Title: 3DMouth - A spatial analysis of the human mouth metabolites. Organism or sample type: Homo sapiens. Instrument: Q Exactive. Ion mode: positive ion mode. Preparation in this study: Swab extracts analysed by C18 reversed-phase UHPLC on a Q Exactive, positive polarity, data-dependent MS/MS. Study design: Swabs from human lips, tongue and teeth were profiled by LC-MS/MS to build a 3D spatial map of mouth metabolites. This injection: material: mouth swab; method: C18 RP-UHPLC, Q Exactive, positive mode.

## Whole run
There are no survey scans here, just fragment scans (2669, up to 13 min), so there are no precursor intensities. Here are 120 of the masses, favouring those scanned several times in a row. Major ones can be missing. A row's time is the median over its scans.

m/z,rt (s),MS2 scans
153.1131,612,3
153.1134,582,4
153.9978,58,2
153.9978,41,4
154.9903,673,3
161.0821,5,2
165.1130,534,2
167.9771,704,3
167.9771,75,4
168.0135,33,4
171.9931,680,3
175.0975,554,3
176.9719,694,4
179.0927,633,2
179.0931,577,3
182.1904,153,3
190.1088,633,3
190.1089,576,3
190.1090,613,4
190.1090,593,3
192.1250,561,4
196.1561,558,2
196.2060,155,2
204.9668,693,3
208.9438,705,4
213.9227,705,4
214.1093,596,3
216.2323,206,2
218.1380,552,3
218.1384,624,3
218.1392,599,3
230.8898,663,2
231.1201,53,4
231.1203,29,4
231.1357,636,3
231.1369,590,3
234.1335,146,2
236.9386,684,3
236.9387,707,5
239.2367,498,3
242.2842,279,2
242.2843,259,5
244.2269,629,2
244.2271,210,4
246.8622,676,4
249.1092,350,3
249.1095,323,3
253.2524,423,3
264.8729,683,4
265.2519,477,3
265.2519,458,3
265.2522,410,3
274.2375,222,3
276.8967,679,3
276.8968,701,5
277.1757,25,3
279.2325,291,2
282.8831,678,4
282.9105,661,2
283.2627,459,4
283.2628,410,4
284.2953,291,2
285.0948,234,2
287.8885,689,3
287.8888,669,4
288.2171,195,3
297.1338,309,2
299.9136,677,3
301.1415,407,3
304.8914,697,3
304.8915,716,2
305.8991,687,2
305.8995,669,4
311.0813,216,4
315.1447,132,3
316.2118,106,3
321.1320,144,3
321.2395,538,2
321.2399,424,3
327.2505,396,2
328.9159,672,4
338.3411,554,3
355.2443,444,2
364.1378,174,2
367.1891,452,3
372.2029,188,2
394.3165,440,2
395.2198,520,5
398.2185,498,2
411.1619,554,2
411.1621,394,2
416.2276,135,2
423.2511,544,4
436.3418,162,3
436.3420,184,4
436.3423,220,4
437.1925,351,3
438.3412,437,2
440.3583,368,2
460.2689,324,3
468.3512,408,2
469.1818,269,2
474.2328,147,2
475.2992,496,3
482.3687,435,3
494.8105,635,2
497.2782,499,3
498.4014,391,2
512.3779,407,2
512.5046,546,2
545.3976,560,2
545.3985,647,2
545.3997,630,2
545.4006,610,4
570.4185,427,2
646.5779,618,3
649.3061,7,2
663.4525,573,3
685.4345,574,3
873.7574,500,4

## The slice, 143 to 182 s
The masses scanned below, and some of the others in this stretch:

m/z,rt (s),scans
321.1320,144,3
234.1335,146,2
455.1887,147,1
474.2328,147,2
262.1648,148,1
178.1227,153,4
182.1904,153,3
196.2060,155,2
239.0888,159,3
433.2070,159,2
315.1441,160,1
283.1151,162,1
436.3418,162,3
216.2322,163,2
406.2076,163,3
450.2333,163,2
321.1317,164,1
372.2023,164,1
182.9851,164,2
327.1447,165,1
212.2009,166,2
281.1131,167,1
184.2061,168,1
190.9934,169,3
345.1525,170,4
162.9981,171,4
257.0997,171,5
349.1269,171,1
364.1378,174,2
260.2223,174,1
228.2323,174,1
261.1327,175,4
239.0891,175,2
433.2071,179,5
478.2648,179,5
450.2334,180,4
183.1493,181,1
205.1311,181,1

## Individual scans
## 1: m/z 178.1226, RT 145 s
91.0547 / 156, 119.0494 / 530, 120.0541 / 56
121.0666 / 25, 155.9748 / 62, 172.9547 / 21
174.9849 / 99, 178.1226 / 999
The ion is C11H16NO+. Estimated probability 1.00.
Annotated peaks:
m/z 91.0547 C7H7+
m/z 119.0494 C8H7O+
m/z 121.0666 C8H9O+
m/z 178.1226 C11H16NO+ (precursor)

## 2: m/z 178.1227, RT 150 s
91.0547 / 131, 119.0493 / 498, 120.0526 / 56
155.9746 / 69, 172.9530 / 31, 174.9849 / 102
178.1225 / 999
The ion is C11H16NO+. Estimated probability 1.00.
Annotated peaks:
m/z 91.0547 C7H7+
m/z 119.0493 C8H7O+
m/z 178.1225 C11H16NO+ (precursor)

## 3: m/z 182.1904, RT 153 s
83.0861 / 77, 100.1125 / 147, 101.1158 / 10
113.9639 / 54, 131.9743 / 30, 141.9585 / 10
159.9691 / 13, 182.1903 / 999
The ion is C12H24N+. Estimated probability 1.00. Class: Organonitrogen compounds.
Annotated peaks:
m/z 83.0861 C6H11+
m/z 100.1125 C6H14N+
m/z 182.1903 C12H24N+ (precursor)

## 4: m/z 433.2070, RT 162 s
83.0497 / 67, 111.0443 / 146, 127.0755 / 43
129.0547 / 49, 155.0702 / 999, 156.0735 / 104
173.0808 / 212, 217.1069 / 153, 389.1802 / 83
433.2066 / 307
Tentatively 1,4,7,14,17,20-hexaoxacyclohexacosane-8,13,21,26-tetrone, O=C1CCCCC(=O)OCCOCCOC(=O)CCCCC(=O)OCCOCCO1 (C20H32O10, [M+H]+). Estimated probability 0.67.
Structure candidates for C20H32O10 [M+H]+, most likely first:
1,4,7,14,17,20-hexaoxacyclohexacosane-8,13,21,26-tetrone, O=C1CCCCC(=O)OCCOCCOC(=O)CCCCC(=O)OCCOCCO1 0.67
something else 0.33
Annotated peaks:
m/z 83.0497 C5H7O+
m/z 111.0443 C6H7O2+
m/z 127.0755 C7H11O2+
m/z 129.0547 C6H9O3+
m/z 173.0808 C8H13O4+
m/z 217.1069 C10H17O5+
m/z 389.1802 C18H29O9+
m/z 433.2066 C20H33O10+ (precursor)

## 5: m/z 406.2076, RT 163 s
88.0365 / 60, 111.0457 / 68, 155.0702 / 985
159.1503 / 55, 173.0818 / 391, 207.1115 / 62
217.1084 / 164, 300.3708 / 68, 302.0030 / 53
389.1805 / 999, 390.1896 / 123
[M+NH4]+ of C18H28O9; a weak lead is 1,4,7,14,17-pentaoxacyclotricosane-8,13,18,23-tetrone, O=C1CCCCC(=O)OCCOC(=O)CCCCC(=O)OCCOCCO1 or something close to it. Estimated probability 0.52.
Structure candidates for C18H28O9 [M+NH4]+, most likely first:
1,4,7,14,17-pentaoxacyclotricosane-8,13,18,23-tetrone, O=C1CCCCC(=O)OCCOC(=O)CCCCC(=O)OCCOCCO1 0.38
something else 0.62
Annotated peaks:
m/z 111.0457 C6H7O2+
m/z 173.0818 C8H13O4+
m/z 217.1084 C10H17O5+
m/z 389.1805 C18H29O9+

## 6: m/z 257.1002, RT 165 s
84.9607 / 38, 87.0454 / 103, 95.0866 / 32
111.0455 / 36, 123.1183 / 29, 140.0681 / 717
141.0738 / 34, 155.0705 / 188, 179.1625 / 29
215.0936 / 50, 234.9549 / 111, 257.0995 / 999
The ion is C10H18NaO6+. Another ion of the same compound would help confirm this.

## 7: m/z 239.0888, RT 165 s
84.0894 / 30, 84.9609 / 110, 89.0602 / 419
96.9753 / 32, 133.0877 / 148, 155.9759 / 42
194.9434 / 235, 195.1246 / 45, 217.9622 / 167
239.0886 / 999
Tentatively Lactone G (AA-DEG), O=C1CCCCC(=O)OCCOCCO1 (C10H16O5, [M+Na]+). Another ion of the same compound would help confirm this. Estimated probability 0.58.
Annotated peaks:
m/z 89.0602 C4H9O2+
m/z 133.0877 C6H13O3+
m/z 239.0886 C10H16NaO5+ (precursor)

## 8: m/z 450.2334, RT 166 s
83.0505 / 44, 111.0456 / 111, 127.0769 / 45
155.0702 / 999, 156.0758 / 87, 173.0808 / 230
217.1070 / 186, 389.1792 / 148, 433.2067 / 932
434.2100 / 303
Likely 1,4,7,14,17,20-hexaoxacyclohexacosane-8,13,21,26-tetrone, O=C1CCCCC(=O)OCCOCCOC(=O)CCCCC(=O)OCCOCCO1 (C20H32O10, [M+NH4]+). Estimated probability 0.74.
Structure candidates for C20H32O10 [M+NH4]+, most likely first:
1,4,7,14,17,20-hexaoxacyclohexacosane-8,13,21,26-tetrone, O=C1CCCCC(=O)OCCOCCOC(=O)CCCCC(=O)OCCOCCO1 0.74
something else 0.26
Annotated peaks:
m/z 83.0505 C5H7O+
m/z 111.0456 C6H7O2+
m/z 127.0769 C7H11O2+
m/z 173.0808 C8H13O4+
m/z 217.1070 C10H17O5+
m/z 389.1792 C18H29O9+
m/z 433.2067 C20H33O10+

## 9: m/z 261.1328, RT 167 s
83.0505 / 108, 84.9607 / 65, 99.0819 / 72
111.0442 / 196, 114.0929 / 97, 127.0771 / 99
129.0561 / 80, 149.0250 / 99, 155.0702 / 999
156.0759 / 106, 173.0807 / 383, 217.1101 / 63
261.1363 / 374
Likely magnesium adduct ion: MgC12H19N3O2+. Estimated probability 0.65.

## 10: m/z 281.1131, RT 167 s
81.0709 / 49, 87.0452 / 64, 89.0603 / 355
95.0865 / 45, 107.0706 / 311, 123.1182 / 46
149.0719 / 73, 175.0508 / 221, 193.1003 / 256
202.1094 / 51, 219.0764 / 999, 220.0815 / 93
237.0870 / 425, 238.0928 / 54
Low-mass fragments fit 107.0706 C4H11O3+, 89.0603 C4H9O2+, 87.0452 C4H7O2+. Candidate ion formulas, none certain: C13H17N2O5+, score 0.48.

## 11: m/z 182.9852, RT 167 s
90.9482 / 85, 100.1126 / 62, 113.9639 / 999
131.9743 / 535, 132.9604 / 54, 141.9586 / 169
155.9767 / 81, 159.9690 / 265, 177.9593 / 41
Reads as inorganic or metal-containing ion. Estimated probability 0.80.

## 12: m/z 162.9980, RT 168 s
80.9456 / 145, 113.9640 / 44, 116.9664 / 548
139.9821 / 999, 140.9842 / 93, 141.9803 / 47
Reads as inorganic or metal-containing ion. Estimated probability 0.80.

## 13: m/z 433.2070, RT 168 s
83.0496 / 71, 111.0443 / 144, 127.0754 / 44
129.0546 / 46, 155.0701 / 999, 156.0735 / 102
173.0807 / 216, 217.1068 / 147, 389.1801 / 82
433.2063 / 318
Tentatively 1,4,7,14,17,20-hexaoxacyclohexacosane-8,13,21,26-tetrone, O=C1CCCCC(=O)OCCOCCOC(=O)CCCCC(=O)OCCOCCO1 (C20H32O10, [M+H]+). Estimated probability 0.67.
Structure candidates for C20H32O10 [M+H]+, most likely first:
1,4,7,14,17,20-hexaoxacyclohexacosane-8,13,21,26-tetrone, O=C1CCCCC(=O)OCCOCCOC(=O)CCCCC(=O)OCCOCCO1 0.67
something else 0.33
Annotated peaks:
m/z 83.0496 C5H7O+
m/z 111.0443 C6H7O2+
m/z 127.0754 C7H11O2+
m/z 129.0546 C6H9O3+
m/z 173.0807 C8H13O4+
m/z 217.1068 C10H17O5+
m/z 389.1801 C18H29O9+
m/z 433.2063 C20H33O10+ (precursor)

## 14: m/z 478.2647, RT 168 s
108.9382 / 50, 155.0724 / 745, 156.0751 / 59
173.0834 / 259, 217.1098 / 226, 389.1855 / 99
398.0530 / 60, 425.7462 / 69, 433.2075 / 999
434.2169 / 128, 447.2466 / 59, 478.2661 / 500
Tentative composition C20H41NNaO10+. Another ion of the same compound would help confirm this. Estimated probability 0.74.
Annotated peaks:
m/z 217.1098 C10H17O5+
m/z 433.2075 C18H34NaO10+
m/z 478.2661 C20H41NNaO10+ (precursor)

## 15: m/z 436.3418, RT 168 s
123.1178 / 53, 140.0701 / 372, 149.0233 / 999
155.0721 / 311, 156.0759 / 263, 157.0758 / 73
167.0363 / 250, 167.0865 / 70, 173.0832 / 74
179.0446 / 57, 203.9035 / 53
The ion is C26H46NO4+. This scan alone may not settle the call. Estimated probability 0.91.
Annotated peaks:
m/z 123.1178 C9H15+
m/z 149.0233 C8H5O3+
m/z 167.0865 C13H11+
m/z 173.0832 C8H13O4+

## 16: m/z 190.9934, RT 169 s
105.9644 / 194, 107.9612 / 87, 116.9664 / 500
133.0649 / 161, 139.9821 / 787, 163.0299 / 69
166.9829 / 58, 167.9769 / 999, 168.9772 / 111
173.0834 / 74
Reads as inorganic or metal-containing ion. Estimated probability 0.80.

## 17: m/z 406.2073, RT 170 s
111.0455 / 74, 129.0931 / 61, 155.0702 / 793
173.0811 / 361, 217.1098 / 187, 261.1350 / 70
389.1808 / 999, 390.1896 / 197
[M+NH4]+ of C18H28O9; a weak lead is 1,4,7,14,17-pentaoxacyclotricosane-8,13,18,23-tetrone, O=C1CCCCC(=O)OCCOC(=O)CCCCC(=O)OCCOCCO1 or something close to it. Estimated probability 0.53.
Structure candidates for C18H28O9 [M+NH4]+, most likely first:
1,4,7,14,17-pentaoxacyclotricosane-8,13,18,23-tetrone, O=C1CCCCC(=O)OCCOC(=O)CCCCC(=O)OCCOCCO1 0.38
something else 0.62
Annotated peaks:
m/z 111.0455 C6H7O2+
m/z 173.0811 C8H13O4+
m/z 217.1098 C10H17O5+
m/z 261.1350 C12H21O6+
m/z 389.1808 C18H29O9+

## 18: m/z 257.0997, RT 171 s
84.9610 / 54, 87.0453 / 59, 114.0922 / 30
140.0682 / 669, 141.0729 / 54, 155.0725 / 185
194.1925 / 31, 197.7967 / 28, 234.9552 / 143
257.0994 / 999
Tentative composition C10H18NaO6+. Another ion of the same compound would help confirm this.

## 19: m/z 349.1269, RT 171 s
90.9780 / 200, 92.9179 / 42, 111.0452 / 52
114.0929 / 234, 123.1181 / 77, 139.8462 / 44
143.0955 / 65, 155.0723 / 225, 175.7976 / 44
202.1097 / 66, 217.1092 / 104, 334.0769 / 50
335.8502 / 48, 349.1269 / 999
Low-mass fragments fit 123.1181 C9H15+, 114.0929 C6H12NO+.

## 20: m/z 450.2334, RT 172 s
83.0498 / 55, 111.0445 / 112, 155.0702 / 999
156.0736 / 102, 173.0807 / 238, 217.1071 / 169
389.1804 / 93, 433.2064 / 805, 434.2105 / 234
Likely 1,4,7,14,17,20-hexaoxacyclohexacosane-8,13,21,26-tetrone, O=C1CCCCC(=O)OCCOCCOC(=O)CCCCC(=O)OCCOCCO1 (C20H32O10, [M+NH4]+). Estimated probability 0.74. Class: Carboxylic acids and derivatives.
Structure candidates for C20H32O10 [M+NH4]+, most likely first:
1,4,7,14,17,20-hexaoxacyclohexacosane-8,13,21,26-tetrone, O=C1CCCCC(=O)OCCOCCOC(=O)CCCCC(=O)OCCOCCO1 0.74
something else 0.26
Annotated peaks:
m/z 83.0498 C5H7O+
m/z 111.0445 C6H7O2+
m/z 173.0807 C8H13O4+
m/z 217.1071 C10H17O5+
m/z 389.1804 C18H29O9+
m/z 433.2064 C20H33O10+

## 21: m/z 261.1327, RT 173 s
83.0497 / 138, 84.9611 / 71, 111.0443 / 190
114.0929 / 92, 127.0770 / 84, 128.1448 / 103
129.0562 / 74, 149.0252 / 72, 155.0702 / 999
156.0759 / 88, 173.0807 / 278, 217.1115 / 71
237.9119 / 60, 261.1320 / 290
Likely magnesium adduct ion: MgC12H19N3O2+. Estimated probability 0.65.

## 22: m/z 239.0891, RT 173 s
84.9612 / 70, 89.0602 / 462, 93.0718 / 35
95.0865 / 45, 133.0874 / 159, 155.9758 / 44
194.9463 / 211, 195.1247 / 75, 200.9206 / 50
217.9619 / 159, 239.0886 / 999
Tentatively Lactone G (AA-DEG), O=C1CCCCC(=O)OCCOCCO1 (C10H16O5, [M+Na]+). Another ion of the same compound would help confirm this. Estimated probability 0.58.
Annotated peaks:
m/z 89.0602 C4H9O2+
m/z 95.0865 C7H11+
m/z 133.0874 C6H13O3+
m/z 239.0886 C10H16NaO5+ (precursor)

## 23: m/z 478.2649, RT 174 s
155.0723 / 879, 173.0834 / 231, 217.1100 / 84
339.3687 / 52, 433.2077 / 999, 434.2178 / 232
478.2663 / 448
Tentative composition C20H41NNaO10+. Another ion of the same compound would help confirm this. Estimated probability 0.60.
Annotated peaks:
m/z 433.2077 C18H34NaO10+
m/z 478.2663 C20H41NNaO10+ (precursor)

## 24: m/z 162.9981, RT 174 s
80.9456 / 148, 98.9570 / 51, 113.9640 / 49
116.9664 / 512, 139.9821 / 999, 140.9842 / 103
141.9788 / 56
Reads as inorganic or metal-containing ion. Estimated probability 0.80.

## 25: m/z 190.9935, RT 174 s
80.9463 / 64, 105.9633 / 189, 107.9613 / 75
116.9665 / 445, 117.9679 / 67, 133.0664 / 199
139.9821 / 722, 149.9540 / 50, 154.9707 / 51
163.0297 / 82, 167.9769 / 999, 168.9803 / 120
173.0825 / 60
Reads as inorganic or metal-containing ion. Estimated probability 0.80.

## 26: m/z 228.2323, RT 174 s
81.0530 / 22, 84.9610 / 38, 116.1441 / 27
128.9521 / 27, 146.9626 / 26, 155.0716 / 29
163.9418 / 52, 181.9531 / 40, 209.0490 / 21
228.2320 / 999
Reads as inorganic or metal-containing ion. Estimated probability 0.80.

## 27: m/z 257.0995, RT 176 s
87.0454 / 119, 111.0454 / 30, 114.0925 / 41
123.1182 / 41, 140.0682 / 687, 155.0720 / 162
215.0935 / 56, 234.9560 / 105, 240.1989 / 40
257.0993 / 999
The ion is C10H18NaO6+. Another ion of the same compound would help confirm this.

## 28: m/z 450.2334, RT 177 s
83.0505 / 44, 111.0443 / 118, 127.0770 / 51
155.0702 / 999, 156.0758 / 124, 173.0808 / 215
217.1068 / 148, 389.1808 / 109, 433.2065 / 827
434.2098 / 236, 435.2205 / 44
Likely 1,4,7,14,17,20-hexaoxacyclohexacosane-8,13,21,26-tetrone, O=C1CCCCC(=O)OCCOCCOC(=O)CCCCC(=O)OCCOCCO1 (C20H32O10, [M+NH4]+). Estimated probability 0.74.
Structure candidates for C20H32O10 [M+NH4]+, most likely first:
1,4,7,14,17,20-hexaoxacyclohexacosane-8,13,21,26-tetrone, O=C1CCCCC(=O)OCCOCCOC(=O)CCCCC(=O)OCCOCCO1 0.74
something else 0.26
Annotated peaks:
m/z 83.0505 C5H7O+
m/z 111.0443 C6H7O2+
m/z 127.0770 C7H11O2+
m/z 173.0808 C8H13O4+
m/z 217.1068 C10H17O5+
m/z 389.1808 C18H29O9+
m/z 433.2065 C20H33O10+

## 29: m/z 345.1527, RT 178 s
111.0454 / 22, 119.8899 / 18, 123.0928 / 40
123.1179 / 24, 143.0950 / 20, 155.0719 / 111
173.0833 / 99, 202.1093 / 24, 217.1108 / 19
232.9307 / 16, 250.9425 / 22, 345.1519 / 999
Low-mass fragments fit 123.1179 C9H15+, 123.0928 C7H11N2+.

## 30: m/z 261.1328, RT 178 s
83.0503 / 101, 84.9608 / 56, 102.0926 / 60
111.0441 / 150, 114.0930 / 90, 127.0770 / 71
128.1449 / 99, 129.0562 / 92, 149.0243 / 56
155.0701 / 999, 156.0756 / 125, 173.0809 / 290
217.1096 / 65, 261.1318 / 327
Likely magnesium adduct ion: MgC12H19N3O2+. Estimated probability 0.65.

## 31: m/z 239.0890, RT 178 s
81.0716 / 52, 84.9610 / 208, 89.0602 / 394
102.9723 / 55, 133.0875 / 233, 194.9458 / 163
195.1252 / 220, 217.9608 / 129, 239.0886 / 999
The ion is C10H16NaO5+. Another ion of the same compound would help confirm this.

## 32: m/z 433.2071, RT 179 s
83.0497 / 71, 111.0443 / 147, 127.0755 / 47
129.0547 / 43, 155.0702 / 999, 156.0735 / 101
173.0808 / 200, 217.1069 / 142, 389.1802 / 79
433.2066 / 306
Tentatively 1,4,7,14,17,20-hexaoxacyclohexacosane-8,13,21,26-tetrone, O=C1CCCCC(=O)OCCOCCOC(=O)CCCCC(=O)OCCOCCO1 (C20H32O10, [M+H]+). Estimated probability 0.67.
Structure candidates for C20H32O10 [M+H]+, most likely first:
1,4,7,14,17,20-hexaoxacyclohexacosane-8,13,21,26-tetrone, O=C1CCCCC(=O)OCCOCCOC(=O)CCCCC(=O)OCCOCCO1 0.67
something else 0.33
Annotated peaks:
m/z 83.0497 C5H7O+
m/z 111.0443 C6H7O2+
m/z 127.0755 C7H11O2+
m/z 129.0547 C6H9O3+
m/z 173.0808 C8H13O4+
m/z 217.1069 C10H17O5+
m/z 389.1802 C18H29O9+
m/z 433.2066 C20H33O10+ (precursor)

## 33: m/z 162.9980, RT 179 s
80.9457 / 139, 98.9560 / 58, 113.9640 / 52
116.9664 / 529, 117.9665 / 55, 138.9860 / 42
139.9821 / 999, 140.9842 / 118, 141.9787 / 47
Reads as inorganic or metal-containing ion. Estimated probability 0.80.

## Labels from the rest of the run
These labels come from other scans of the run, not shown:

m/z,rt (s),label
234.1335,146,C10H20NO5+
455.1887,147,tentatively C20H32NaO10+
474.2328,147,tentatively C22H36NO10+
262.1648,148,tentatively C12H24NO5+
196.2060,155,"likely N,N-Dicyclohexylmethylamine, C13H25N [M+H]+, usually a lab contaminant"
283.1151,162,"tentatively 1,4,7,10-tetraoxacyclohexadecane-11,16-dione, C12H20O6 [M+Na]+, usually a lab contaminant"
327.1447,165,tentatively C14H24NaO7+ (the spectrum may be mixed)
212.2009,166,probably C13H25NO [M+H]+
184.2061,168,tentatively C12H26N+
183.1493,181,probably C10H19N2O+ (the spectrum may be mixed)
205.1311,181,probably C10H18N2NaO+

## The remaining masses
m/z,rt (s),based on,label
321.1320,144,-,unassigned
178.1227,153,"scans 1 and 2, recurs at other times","C11H16NO+ (perhaps background, or a peak's tail)"
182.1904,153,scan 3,C12H24N+
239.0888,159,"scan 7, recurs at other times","tentatively Lactone G (AA-DEG), C10H16O5 [M+Na]+, usually a lab contaminant (perhaps background, or a peak's tail)"
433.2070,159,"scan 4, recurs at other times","tentatively 1,4,7,14,17,20-hexaoxacyclohexacosane-8,13,21,26-tetrone, C20H32O10 [M+H]+, usually a lab contaminant (perhaps background, or a peak's tail)"
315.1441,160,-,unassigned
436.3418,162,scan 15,probably C26H46NO4+
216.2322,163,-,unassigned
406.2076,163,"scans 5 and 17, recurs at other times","tentatively 1,4,7,14,17-pentaoxacyclotricosane-8,13,18,23-tetrone or an isomer, C18H28O9 [M+NH4]+, usually a lab contaminant (perhaps background, or a peak's tail)"
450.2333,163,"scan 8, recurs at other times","likely 1,4,7,14,17,20-hexaoxacyclohexacosane-8,13,21,26-tetrone, C20H32O10 [M+NH4]+, usually a lab contaminant (perhaps background, or a peak's tail)"
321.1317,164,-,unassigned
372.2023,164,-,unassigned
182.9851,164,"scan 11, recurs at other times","probably an inorganic or metal-containing ion (perhaps background, or a peak's tail)"
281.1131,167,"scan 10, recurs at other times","unassigned (perhaps background, or a peak's tail)"
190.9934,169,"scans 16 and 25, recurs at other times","probably an inorganic or metal-containing ion (perhaps background, or a peak's tail)"
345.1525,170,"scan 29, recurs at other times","unassigned (perhaps background, or a peak's tail)"
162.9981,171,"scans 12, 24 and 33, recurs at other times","probably an inorganic or metal-containing ion (perhaps background, or a peak's tail)"
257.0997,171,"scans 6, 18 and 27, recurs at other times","probably C10H18NaO6+ (perhaps background, or a peak's tail)"
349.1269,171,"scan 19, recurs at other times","unassigned (perhaps background, or a peak's tail)"
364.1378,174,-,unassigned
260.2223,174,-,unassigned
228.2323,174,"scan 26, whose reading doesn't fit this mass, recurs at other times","unassigned (perhaps background, or a peak's tail)"
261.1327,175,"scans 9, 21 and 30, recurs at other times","probably a magnesium adduct ion (perhaps background, or a peak's tail)"
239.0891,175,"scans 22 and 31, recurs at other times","tentatively Lactone G (AA-DEG), C10H16O5 [M+Na]+, usually a lab contaminant (perhaps background, or a peak's tail)"
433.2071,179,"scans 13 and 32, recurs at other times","tentatively 1,4,7,14,17,20-hexaoxacyclohexacosane-8,13,21,26-tetrone, C20H32O10 [M+H]+, usually a lab contaminant (perhaps background, or a peak's tail)"
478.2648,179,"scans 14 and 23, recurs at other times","tentatively C20H41NNaO10+ (perhaps background, or a peak's tail)"
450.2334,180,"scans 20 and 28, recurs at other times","likely 1,4,7,14,17,20-hexaoxacyclohexacosane-8,13,21,26-tetrone, C20H32O10 [M+NH4]+, usually a lab contaminant (perhaps background, or a peak's tail)"